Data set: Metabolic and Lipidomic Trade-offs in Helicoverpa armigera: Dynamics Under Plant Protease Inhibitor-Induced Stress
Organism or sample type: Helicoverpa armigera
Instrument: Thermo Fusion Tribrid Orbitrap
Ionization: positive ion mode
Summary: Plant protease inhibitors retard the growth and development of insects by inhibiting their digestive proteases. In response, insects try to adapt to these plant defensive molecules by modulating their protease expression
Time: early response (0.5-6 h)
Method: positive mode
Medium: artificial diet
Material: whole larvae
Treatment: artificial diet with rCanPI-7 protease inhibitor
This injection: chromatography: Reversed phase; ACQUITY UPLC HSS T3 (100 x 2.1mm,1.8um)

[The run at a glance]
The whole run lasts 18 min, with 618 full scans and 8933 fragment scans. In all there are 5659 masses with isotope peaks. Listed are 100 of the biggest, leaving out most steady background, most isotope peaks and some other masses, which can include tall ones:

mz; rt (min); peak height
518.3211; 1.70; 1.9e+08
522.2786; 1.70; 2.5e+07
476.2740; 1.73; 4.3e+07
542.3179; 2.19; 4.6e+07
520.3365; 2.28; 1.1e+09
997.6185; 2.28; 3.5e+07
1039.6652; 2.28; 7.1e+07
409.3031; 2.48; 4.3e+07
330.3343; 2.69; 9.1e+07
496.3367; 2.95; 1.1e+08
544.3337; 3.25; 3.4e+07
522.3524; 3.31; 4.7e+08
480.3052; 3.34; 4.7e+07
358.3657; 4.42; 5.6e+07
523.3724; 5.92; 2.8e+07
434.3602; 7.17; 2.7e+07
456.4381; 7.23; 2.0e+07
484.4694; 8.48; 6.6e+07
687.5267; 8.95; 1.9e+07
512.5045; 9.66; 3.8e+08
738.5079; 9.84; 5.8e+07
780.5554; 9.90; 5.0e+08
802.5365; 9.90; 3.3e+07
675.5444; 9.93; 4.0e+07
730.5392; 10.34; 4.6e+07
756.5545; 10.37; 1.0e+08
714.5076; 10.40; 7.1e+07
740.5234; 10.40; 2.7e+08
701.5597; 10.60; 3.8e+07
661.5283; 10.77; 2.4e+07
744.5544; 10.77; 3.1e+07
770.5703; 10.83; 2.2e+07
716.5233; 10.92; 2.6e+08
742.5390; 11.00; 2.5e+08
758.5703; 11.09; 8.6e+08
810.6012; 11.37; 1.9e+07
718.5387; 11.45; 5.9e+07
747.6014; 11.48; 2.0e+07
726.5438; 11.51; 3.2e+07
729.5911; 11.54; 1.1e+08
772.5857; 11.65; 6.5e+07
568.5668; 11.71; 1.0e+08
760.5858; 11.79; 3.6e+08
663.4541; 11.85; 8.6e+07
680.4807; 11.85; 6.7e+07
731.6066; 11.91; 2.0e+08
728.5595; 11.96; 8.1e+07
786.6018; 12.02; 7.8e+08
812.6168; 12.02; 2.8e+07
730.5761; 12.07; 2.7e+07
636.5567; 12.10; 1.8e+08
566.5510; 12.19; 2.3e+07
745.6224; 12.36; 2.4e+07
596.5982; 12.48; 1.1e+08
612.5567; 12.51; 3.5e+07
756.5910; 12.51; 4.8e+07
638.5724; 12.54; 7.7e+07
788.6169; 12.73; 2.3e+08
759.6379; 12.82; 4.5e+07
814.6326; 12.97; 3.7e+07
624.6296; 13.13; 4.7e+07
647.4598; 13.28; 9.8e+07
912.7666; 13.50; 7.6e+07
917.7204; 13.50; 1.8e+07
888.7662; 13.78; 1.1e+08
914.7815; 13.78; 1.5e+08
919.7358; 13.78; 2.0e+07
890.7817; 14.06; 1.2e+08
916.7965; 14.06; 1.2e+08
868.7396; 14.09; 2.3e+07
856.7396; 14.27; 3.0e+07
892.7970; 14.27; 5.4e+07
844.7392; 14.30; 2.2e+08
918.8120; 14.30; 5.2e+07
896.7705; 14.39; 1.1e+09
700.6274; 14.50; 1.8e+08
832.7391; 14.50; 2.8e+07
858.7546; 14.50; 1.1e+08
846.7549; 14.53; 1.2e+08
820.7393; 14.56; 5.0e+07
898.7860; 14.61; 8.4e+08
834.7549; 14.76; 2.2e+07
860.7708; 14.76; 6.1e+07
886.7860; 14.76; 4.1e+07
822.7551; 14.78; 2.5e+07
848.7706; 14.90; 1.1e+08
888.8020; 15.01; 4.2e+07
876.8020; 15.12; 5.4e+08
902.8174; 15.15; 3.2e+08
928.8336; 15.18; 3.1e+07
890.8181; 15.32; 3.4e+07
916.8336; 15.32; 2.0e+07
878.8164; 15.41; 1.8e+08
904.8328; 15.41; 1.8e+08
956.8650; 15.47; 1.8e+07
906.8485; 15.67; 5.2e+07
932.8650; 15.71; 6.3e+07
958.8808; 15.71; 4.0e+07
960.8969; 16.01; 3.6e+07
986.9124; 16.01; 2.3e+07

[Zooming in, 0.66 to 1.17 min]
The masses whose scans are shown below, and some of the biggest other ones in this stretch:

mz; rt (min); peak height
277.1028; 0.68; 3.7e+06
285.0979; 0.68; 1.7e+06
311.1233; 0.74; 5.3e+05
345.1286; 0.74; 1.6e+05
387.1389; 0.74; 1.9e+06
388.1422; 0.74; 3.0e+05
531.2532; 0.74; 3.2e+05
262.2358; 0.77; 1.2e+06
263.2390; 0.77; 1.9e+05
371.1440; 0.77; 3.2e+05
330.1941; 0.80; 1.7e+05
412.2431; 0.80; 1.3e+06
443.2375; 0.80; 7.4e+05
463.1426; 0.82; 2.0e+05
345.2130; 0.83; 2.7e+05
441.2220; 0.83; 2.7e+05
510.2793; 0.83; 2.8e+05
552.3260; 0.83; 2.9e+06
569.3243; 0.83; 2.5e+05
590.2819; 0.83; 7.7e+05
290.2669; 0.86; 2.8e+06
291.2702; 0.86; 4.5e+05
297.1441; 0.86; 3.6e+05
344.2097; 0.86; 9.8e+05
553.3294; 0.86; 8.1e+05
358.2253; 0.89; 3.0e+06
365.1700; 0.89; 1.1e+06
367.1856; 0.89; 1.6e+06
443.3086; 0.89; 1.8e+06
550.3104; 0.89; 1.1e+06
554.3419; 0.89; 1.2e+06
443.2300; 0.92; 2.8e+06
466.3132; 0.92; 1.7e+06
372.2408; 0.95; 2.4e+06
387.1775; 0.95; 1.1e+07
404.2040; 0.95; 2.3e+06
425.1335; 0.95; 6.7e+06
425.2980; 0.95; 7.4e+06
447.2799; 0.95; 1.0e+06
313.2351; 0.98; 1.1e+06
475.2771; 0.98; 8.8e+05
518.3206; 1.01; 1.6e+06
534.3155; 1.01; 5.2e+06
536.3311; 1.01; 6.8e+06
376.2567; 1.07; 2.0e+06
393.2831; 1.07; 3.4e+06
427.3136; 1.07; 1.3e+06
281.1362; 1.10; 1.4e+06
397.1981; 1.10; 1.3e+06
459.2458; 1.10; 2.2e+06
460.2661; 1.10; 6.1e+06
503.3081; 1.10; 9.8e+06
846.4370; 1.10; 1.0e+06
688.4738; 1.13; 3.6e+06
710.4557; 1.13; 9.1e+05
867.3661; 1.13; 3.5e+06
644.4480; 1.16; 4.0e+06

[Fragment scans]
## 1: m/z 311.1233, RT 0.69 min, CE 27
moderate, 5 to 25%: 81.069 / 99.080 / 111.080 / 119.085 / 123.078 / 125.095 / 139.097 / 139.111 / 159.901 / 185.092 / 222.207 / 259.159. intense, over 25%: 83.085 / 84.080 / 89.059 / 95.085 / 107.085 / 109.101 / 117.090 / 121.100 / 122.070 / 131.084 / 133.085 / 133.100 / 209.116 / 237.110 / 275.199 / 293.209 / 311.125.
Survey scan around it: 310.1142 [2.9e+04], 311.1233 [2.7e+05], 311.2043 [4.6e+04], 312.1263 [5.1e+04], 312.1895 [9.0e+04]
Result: Tentative composition C14H19N2O6+. This spectrum alone may not be enough to confirm it. Estimated probability 0.72.
Fragment ions:
81.069 C6H9+
83.085 C6H11+
84.080 C5H10N+
89.059 C4H9O2+
95.085 C7H11+
99.080 C6H11O+
107.085 C8H11+
109.101 C8H13+
111.080 C7H11O+
117.090 C6H13O2+
119.085 C9H11+
121.100 C9H13+
123.078 C8H11O+
125.095 C8H13O+
131.084 C10H11+
133.085 C6H13O3+
133.100 C10H13+
139.111 C9H15O+
185.092 C8H13N2O3+
209.116 C12H17O3+
237.110 C13H17O4+
311.125 precursor

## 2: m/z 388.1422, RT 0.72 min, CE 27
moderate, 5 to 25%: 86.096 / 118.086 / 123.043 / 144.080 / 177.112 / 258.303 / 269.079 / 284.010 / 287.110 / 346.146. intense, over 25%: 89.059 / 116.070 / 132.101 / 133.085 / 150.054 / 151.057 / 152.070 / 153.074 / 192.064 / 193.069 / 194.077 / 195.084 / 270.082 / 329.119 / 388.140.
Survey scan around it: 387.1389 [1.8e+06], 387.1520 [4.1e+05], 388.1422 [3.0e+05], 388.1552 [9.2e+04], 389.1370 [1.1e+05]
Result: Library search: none. No formula scored well. Low-mass fragments fit 144.080 C10H10N+, 118.086 C5H12NO2+, 116.070 C5H10NO2+, 89.059 C4H9O2+, 86.096 C5H12N+.

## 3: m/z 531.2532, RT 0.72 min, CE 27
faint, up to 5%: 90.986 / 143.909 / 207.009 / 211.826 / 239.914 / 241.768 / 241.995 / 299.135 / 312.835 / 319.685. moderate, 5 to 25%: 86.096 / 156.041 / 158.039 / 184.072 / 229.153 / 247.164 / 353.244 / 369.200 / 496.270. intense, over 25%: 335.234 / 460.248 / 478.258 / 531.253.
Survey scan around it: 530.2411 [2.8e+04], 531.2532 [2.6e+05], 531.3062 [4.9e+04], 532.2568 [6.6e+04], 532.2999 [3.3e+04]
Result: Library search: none. No formula scored well. Mass differences fit C6H10O5 to 369.200. Low-mass fragments fit 86.096 C5H12N+.

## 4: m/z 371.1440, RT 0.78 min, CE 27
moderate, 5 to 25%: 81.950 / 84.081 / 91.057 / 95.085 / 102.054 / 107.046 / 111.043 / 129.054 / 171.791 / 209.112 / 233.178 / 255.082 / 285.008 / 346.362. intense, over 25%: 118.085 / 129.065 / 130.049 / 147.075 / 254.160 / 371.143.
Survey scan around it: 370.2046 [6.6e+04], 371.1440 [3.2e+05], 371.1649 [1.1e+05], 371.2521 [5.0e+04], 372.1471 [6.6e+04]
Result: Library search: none. Candidate ion formulas, none certain: C16H23N2O8+, score 0.30. Low-mass fragments fit 130.049 C5H8NO3+, 118.085 C5H12NO2+, 102.054 C4H8NO2+, 95.085 C7H11+, 84.081 C5H10N+.

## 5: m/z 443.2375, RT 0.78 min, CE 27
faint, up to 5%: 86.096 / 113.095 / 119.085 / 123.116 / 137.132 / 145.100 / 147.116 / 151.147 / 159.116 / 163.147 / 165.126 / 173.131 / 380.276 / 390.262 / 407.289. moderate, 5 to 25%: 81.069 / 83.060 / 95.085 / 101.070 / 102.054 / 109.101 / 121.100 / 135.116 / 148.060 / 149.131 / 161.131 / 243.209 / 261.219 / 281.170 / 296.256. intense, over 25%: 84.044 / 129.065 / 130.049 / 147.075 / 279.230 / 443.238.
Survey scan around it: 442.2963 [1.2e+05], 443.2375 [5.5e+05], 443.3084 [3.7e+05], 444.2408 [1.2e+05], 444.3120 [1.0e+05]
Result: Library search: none. Candidate ion formulas, none certain: C21H35N2O8+, score 0.21. Low-mass fragments fit 161.131 C12H17+, 149.131 C11H17+, 135.116 C10H15+, 130.049 C5H8NO3+, 121.100 C9H13+, 109.101 C8H13+, 102.054 C4H8NO2+, 101.070 C4H9N2O+, 95.085 C7H11+, 84.044 C4H6NO+, 83.060 C4H7N2+, 81.069 C6H9+.

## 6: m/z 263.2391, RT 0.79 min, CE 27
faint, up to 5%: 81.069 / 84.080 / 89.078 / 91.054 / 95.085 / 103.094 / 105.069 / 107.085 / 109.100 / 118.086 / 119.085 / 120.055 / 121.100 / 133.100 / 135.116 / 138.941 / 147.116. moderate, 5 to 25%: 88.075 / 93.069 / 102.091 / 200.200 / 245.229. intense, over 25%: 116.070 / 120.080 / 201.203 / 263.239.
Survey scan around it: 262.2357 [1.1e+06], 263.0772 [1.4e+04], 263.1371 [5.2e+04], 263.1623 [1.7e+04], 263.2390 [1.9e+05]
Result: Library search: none. No formula scored well.

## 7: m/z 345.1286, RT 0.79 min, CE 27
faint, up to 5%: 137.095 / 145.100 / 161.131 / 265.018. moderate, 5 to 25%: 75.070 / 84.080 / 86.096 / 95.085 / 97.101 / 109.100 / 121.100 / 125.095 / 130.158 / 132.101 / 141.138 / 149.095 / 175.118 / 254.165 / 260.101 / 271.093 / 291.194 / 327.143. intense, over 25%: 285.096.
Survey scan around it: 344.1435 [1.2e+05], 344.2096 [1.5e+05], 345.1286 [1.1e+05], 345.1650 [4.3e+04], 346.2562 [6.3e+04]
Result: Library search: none. Candidate ion formulas, none certain: C14H21N2O8+, score 0.20. Low-mass fragments fit 141.138 C8H17N2+, 130.158 C8H20N+, 121.100 C9H13+, 97.101 C7H13+, 95.085 C7H11+, 86.096 C5H12N+, 84.080 C5H10N+. The spectrum may be mixed.

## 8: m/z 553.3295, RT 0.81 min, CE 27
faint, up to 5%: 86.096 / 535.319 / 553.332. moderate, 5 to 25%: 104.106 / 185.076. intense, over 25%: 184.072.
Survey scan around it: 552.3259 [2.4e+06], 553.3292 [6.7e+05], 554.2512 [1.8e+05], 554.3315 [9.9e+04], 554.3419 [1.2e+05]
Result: A weak lead: LPC 18:2;O2, C26H50NO9P, [M+H]+. The selected precursor is its M+1 isotope peak. Estimated probability 0.67.

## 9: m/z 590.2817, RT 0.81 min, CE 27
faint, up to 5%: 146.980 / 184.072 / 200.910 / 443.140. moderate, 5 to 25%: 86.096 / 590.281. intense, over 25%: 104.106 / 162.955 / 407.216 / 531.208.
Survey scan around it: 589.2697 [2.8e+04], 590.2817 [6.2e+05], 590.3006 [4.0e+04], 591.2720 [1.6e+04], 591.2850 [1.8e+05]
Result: Tentative composition C26H50KNO9P+. This ion alone may not settle the call. Estimated probability 0.59.
Fragment ions:
86.096 C5H12N+
104.106 C5H14NO+
162.955 C2H5KO4P+
531.208 C23H41KO9P+
590.281 precursor

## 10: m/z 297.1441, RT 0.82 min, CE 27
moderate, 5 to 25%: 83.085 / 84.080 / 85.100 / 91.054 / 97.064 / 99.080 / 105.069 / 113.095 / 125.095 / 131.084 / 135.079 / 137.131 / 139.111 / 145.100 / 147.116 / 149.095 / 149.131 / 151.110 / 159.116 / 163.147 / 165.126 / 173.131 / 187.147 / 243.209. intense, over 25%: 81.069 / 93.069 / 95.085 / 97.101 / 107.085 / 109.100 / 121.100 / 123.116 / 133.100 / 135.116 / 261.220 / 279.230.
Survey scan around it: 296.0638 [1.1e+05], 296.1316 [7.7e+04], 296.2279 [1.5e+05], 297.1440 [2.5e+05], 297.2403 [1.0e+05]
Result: Tentative composition C14H21N2O5+. This ion alone may not settle the call. Estimated probability 0.84. The spectrum may be mixed.
Fragment ions:
81.069 C6H9+
83.085 C6H11+
84.080 C5H10N+
85.100 C6H13+
91.054 C7H7+
93.069 C7H9+
95.085 C7H11+
97.064 C6H9O+
97.101 C7H13+
99.080 C6H11O+
105.069 C8H9+
107.085 C8H11+
109.100 C8H13+
113.095 C7H13O+
121.100 C9H13+
123.116 C9H15+
125.095 C8H13O+
131.084 C10H11+
133.100 C10H13+
135.079 C9H11O+
135.116 C10H15+
137.131 C10H17+
139.111 C9H15O+
145.100 C11H13+
147.116 C11H15+
149.095 C10H13O+
149.131 C11H17+
151.110 C10H15O+
159.116 C12H15+
163.147 C12H19+
165.126 C11H17O+
173.131 C13H17+

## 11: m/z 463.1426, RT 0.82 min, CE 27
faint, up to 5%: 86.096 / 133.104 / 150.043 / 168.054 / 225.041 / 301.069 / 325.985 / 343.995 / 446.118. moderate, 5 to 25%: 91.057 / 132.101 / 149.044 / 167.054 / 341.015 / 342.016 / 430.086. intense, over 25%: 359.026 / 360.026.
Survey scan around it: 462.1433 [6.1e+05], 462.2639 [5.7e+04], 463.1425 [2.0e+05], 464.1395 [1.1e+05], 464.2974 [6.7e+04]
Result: Likely siloxane background ion. A better scan would help confirm this. Estimated probability 0.93.

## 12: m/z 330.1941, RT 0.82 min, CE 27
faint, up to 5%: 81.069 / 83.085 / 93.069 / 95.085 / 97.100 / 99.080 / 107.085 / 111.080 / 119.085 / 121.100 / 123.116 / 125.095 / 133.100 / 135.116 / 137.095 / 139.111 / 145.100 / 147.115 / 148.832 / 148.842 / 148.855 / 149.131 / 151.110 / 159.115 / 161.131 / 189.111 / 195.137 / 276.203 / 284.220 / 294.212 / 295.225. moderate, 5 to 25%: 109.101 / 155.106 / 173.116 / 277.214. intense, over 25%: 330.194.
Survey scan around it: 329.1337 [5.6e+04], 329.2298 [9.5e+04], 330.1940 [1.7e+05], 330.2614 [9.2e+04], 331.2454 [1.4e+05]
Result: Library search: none. No formula scored well. Low-mass fragments fit 149.131 C11H17+, 145.100 C11H13+, 123.116 C9H15+, 121.100 C9H13+, 119.085 C9H11+, 109.101 C8H13+, 107.085 C8H11+, 97.100 C7H13+, 95.085 C7H11+, 93.069 C7H9+, 83.085 C6H11+, 81.069 C6H9+.

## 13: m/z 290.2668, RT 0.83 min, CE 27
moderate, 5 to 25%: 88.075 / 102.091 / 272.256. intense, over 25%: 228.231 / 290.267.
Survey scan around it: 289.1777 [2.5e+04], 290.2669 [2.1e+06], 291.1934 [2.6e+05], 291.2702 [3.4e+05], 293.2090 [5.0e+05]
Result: Ion C16H36NO3+, likely [M+H]+ of C16H35NO3; structure open. Estimated probability 0.81.
Fragment ions:
88.075 C4H10NO+
102.091 C5H12NO+
228.231 C14H30NO+
272.256 C16H34NO2+
290.267 precursor
Ranked candidates for C16H35NO3 [M+H]+:
N,N-bis(2-hydroxyethyl)dodecan-1-amine oxide, CCCCCCCCCCCC[N+]([O-])(CCO)CCO: 23%
2-[decyl-[2-(2-hydroxyethoxy)ethyl]amino]ethanol, CCCCCCCCCCN(CCO)CCOCCO: 21%
1-[bis(2-hydroxyethyl)amino]dodecan-2-ol, CCCCCCCCCCC(O)CN(CCO)CCO: 5%
other: 51%

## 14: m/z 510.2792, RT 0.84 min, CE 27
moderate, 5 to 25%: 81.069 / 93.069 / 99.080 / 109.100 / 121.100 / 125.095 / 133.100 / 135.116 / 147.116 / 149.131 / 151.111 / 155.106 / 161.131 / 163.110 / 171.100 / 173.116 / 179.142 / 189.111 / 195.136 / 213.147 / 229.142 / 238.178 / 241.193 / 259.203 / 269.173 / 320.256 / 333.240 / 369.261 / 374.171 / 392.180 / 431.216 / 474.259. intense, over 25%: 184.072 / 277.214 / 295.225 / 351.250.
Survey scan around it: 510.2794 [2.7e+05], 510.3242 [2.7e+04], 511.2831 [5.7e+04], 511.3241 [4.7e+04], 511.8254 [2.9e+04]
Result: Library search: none. Candidate ion formulas, none certain: C23H45NO9P+, score 0.16. Low-mass fragments fit 135.116 C10H15+, 133.100 C10H13+, 121.100 C9H13+, 109.100 C8H13+, 93.069 C7H9+, 81.069 C6H9+.

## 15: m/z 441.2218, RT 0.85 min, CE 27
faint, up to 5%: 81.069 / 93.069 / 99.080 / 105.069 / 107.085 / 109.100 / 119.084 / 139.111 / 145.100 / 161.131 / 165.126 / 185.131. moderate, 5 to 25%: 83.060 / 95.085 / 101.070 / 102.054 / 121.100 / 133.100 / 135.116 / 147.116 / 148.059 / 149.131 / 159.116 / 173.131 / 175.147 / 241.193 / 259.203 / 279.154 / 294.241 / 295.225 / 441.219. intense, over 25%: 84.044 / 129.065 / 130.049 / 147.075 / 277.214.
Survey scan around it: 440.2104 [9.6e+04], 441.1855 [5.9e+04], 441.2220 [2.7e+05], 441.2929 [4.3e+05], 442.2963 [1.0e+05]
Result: Tentative composition C21H33N2O8+. This spectrum alone may not be enough to confirm it. Estimated probability 0.56. The spectrum may be mixed.
Fragment ions:
81.069 C6H9+
83.060 C4H7N2+
84.044 C4H6NO+
93.069 C7H9+
95.085 C7H11+
101.070 C4H9N2O+
102.054 C4H8NO2+
107.085 C8H11+
119.084 C9H11+
121.100 C9H13+
129.065 C5H9N2O2+
130.049 C5H8NO3+
133.100 C10H13+
135.116 C10H15+
145.100 C11H13+
147.075 C5H11N2O3+
147.116 C11H15+
148.059 C5H10NO4+
149.131 C11H17+
159.116 C12H15+
161.131 C12H17+
165.126 C11H17O+
173.131 C13H17+
175.147 C13H19+
241.193 C18H25+
259.203 C18H27O+
277.214 C18H29O2+
279.154 C11H23N2O6+
294.241 C18H32NO2+
295.225 C18H31O3+
441.219 precursor

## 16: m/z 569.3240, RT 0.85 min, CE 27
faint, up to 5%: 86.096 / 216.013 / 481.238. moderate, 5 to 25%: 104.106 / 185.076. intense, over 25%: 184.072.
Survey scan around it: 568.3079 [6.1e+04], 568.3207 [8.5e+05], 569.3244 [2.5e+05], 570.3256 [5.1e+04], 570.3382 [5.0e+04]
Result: A weak lead: PC 18:1;O2, C26H50NO10P, [M+H]+. The selected precursor is its M+1 isotope peak. Estimated probability 0.61.

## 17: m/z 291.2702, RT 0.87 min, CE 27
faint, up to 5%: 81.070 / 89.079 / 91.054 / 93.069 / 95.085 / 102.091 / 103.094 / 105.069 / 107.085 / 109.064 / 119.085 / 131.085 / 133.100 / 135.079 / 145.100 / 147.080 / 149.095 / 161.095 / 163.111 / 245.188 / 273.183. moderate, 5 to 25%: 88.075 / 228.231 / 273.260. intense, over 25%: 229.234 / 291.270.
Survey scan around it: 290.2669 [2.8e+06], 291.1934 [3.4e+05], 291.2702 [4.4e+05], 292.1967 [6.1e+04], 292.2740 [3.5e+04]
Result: Tentative composition C16H36NO3+. The selected precursor is its M+1 isotope peak.

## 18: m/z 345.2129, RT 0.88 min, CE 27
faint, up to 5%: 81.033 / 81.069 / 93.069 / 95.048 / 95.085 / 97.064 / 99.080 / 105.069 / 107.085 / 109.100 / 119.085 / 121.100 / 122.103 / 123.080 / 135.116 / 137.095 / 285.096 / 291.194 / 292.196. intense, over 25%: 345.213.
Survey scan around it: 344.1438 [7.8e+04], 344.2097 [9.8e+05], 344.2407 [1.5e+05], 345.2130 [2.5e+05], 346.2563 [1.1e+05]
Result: Tentative composition C14H33O9+. This ion alone may not settle the call. Estimated probability 0.87.
Fragment ions:
81.033 C5H5O+
81.069 C6H9+
93.069 C7H9+
95.048 C6H7O+
95.085 C7H11+
97.064 C6H9O+
99.080 C6H11O+
105.069 C8H9+
107.085 C8H11+
109.100 C8H13+
119.085 C9H11+
121.100 C9H13+
123.080 C8H11O+
135.116 C10H15+
137.095 C9H13O+
345.213 precursor

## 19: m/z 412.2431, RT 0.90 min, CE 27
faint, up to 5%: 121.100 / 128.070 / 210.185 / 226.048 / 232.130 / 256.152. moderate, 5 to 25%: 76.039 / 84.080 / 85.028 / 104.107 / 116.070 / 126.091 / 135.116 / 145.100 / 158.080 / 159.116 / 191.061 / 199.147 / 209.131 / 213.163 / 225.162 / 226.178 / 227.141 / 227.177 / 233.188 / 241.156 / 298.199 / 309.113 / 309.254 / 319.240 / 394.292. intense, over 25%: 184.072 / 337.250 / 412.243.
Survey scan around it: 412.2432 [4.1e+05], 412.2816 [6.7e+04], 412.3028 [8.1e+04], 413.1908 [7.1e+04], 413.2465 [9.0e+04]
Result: Ion formula C18H39NO7P+; adduct and structure open. Estimated probability 0.95. Likely class: Glycerophospholipids. A better scan would help confirm this.
Fragment ions:
76.039 C2H6NO2+
84.080 C5H10N+
85.028 C4H5O2+
104.107 C5H14NO+
116.070 C5H10NO2+
121.100 C9H13+
126.091 C7H12NO+
128.070 C6H10NO2+
135.116 C10H15+
145.100 C11H13+
158.080 C7H12NO3+
159.116 C12H15+
184.072 C5H15NO4P+
199.147 C15H19+
209.131 C16H17+
210.185 C13H24NO+
213.163 C16H21+
226.178 C13H24NO2+
227.177 C17H23+
233.188 C16H25O+
241.156 C10H26O4P+
298.199 C16H28NO4+
309.254 C16H38O3P+
319.240 C17H36O3P+
337.250 C17H38O4P+
412.243 precursor

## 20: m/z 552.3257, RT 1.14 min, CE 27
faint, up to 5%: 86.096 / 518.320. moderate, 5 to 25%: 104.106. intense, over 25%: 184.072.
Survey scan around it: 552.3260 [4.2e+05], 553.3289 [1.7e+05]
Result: A weak lead: LPC 18:2;O2, C26H50NO9P, [M+H]+. Estimated probability 0.89.
Fragment ions:
104.106 C5H14NO+
184.072 C5H15NO4P+

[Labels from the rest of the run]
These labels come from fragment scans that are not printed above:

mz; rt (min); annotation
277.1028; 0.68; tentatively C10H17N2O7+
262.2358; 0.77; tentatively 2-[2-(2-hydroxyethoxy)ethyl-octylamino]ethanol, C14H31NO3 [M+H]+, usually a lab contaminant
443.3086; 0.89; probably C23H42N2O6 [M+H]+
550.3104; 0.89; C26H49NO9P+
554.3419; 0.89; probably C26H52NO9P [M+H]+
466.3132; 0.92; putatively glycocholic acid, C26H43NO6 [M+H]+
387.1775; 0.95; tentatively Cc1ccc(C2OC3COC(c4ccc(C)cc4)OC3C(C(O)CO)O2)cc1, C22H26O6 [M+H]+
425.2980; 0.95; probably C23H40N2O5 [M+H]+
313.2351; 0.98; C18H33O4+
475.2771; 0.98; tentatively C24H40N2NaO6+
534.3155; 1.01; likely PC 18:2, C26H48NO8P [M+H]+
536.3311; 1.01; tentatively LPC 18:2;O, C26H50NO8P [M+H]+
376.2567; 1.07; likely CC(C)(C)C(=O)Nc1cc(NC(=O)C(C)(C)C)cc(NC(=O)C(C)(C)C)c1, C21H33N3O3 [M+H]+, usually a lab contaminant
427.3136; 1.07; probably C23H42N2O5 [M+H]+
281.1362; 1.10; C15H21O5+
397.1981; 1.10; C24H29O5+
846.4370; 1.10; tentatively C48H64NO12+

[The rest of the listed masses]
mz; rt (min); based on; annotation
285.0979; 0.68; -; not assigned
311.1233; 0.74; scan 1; tentatively C14H19N2O6+
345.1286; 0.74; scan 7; not assigned
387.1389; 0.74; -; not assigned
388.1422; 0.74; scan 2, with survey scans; probably an isotope peak of 387.1389
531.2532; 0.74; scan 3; not assigned
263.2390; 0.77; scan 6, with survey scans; probably an isotope peak of 262.2358
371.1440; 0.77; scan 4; not assigned
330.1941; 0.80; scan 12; not assigned
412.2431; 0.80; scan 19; probably C18H39NO7P+
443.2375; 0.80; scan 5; not assigned
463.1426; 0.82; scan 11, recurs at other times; probably a siloxane background ion (perhaps background, or a peak's tail)
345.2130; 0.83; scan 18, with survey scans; probably an isotope peak of 344.2097, and not the ion that its scan alone suggests
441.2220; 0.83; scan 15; tentatively C21H33N2O8+ (the spectrum may be mixed)
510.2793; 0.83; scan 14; not assigned
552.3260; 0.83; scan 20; tentatively LPC 18:2;O2, C26H50NO9P [M+H]+
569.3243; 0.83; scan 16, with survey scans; probably an isotope peak of 568.3208
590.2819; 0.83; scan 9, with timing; probably [M+K]+ of the molecule that gives 552.3260 (tentatively LPC 18:2;O2)
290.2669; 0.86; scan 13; probably C16H35NO3 [M+H]+
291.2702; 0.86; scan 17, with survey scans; probably an isotope peak of 290.2669
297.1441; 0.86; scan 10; tentatively C14H21N2O5+ (the spectrum may be mixed)
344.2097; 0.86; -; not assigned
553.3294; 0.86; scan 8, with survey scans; probably an isotope peak of 552.3260
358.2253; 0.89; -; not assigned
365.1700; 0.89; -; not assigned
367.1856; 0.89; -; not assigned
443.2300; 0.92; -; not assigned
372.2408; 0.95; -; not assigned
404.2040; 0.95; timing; probably [M+NH4]+ of the molecule that gives 387.1775 (C22H26O6)
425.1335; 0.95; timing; probably [M+K]+ of the molecule that gives 387.1775 (C22H26O6)
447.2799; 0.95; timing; probably [M+Na]+ of the molecule that gives 425.2980 (C23H40N2O5)
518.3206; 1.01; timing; probably [M+H-H2O]+ of the molecule that gives 536.3311 (tentatively LPC 18:2;O)
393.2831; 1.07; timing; probably [M+NH4]+ of the molecule that gives 376.2567 (C21H33N3O3), usually a lab contaminant
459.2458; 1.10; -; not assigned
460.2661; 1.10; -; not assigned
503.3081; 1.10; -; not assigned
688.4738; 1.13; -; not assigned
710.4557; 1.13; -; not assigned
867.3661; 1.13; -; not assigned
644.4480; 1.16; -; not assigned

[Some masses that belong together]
- At 0.83 min, 2 masses probably come from one molecule, tentatively LPC 18:2;O2 (C26H50NO9P): 552.3260 [M+H]+ and 590.2819 [M+K]+.
- At 0.95 min, 3 masses probably come from one molecule, tentatively Cc1ccc(C2OC3COC(c4ccc(C)cc4)OC3C(C(O)CO)O2)cc1 (C22H26O6): 387.1775 [M+H]+, 404.2040 [M+NH4]+ and 425.1335 [M+K]+.
- At 0.95 min, 2 masses probably come from one molecule, C23H40N2O5: 425.2980 [M+H]+ and 447.2799 [M+Na]+.
- At 1.01 min, 2 masses probably come from one molecule, tentatively LPC 18:2;O (C26H50NO8P): 536.3311 [M+H]+ and 518.3206 [M+H-H2O]+.
- At 1.07 min, 2 masses probably come from one molecule, likely CC(C)(C)C(=O)Nc1cc(NC(=O)C(C)(C)C)cc(NC(=O)C(C)(C)C)c1 (C21H33N3O3), usually a lab contaminant: 376.2567 [M+H]+ and 393.2831 [M+NH4]+.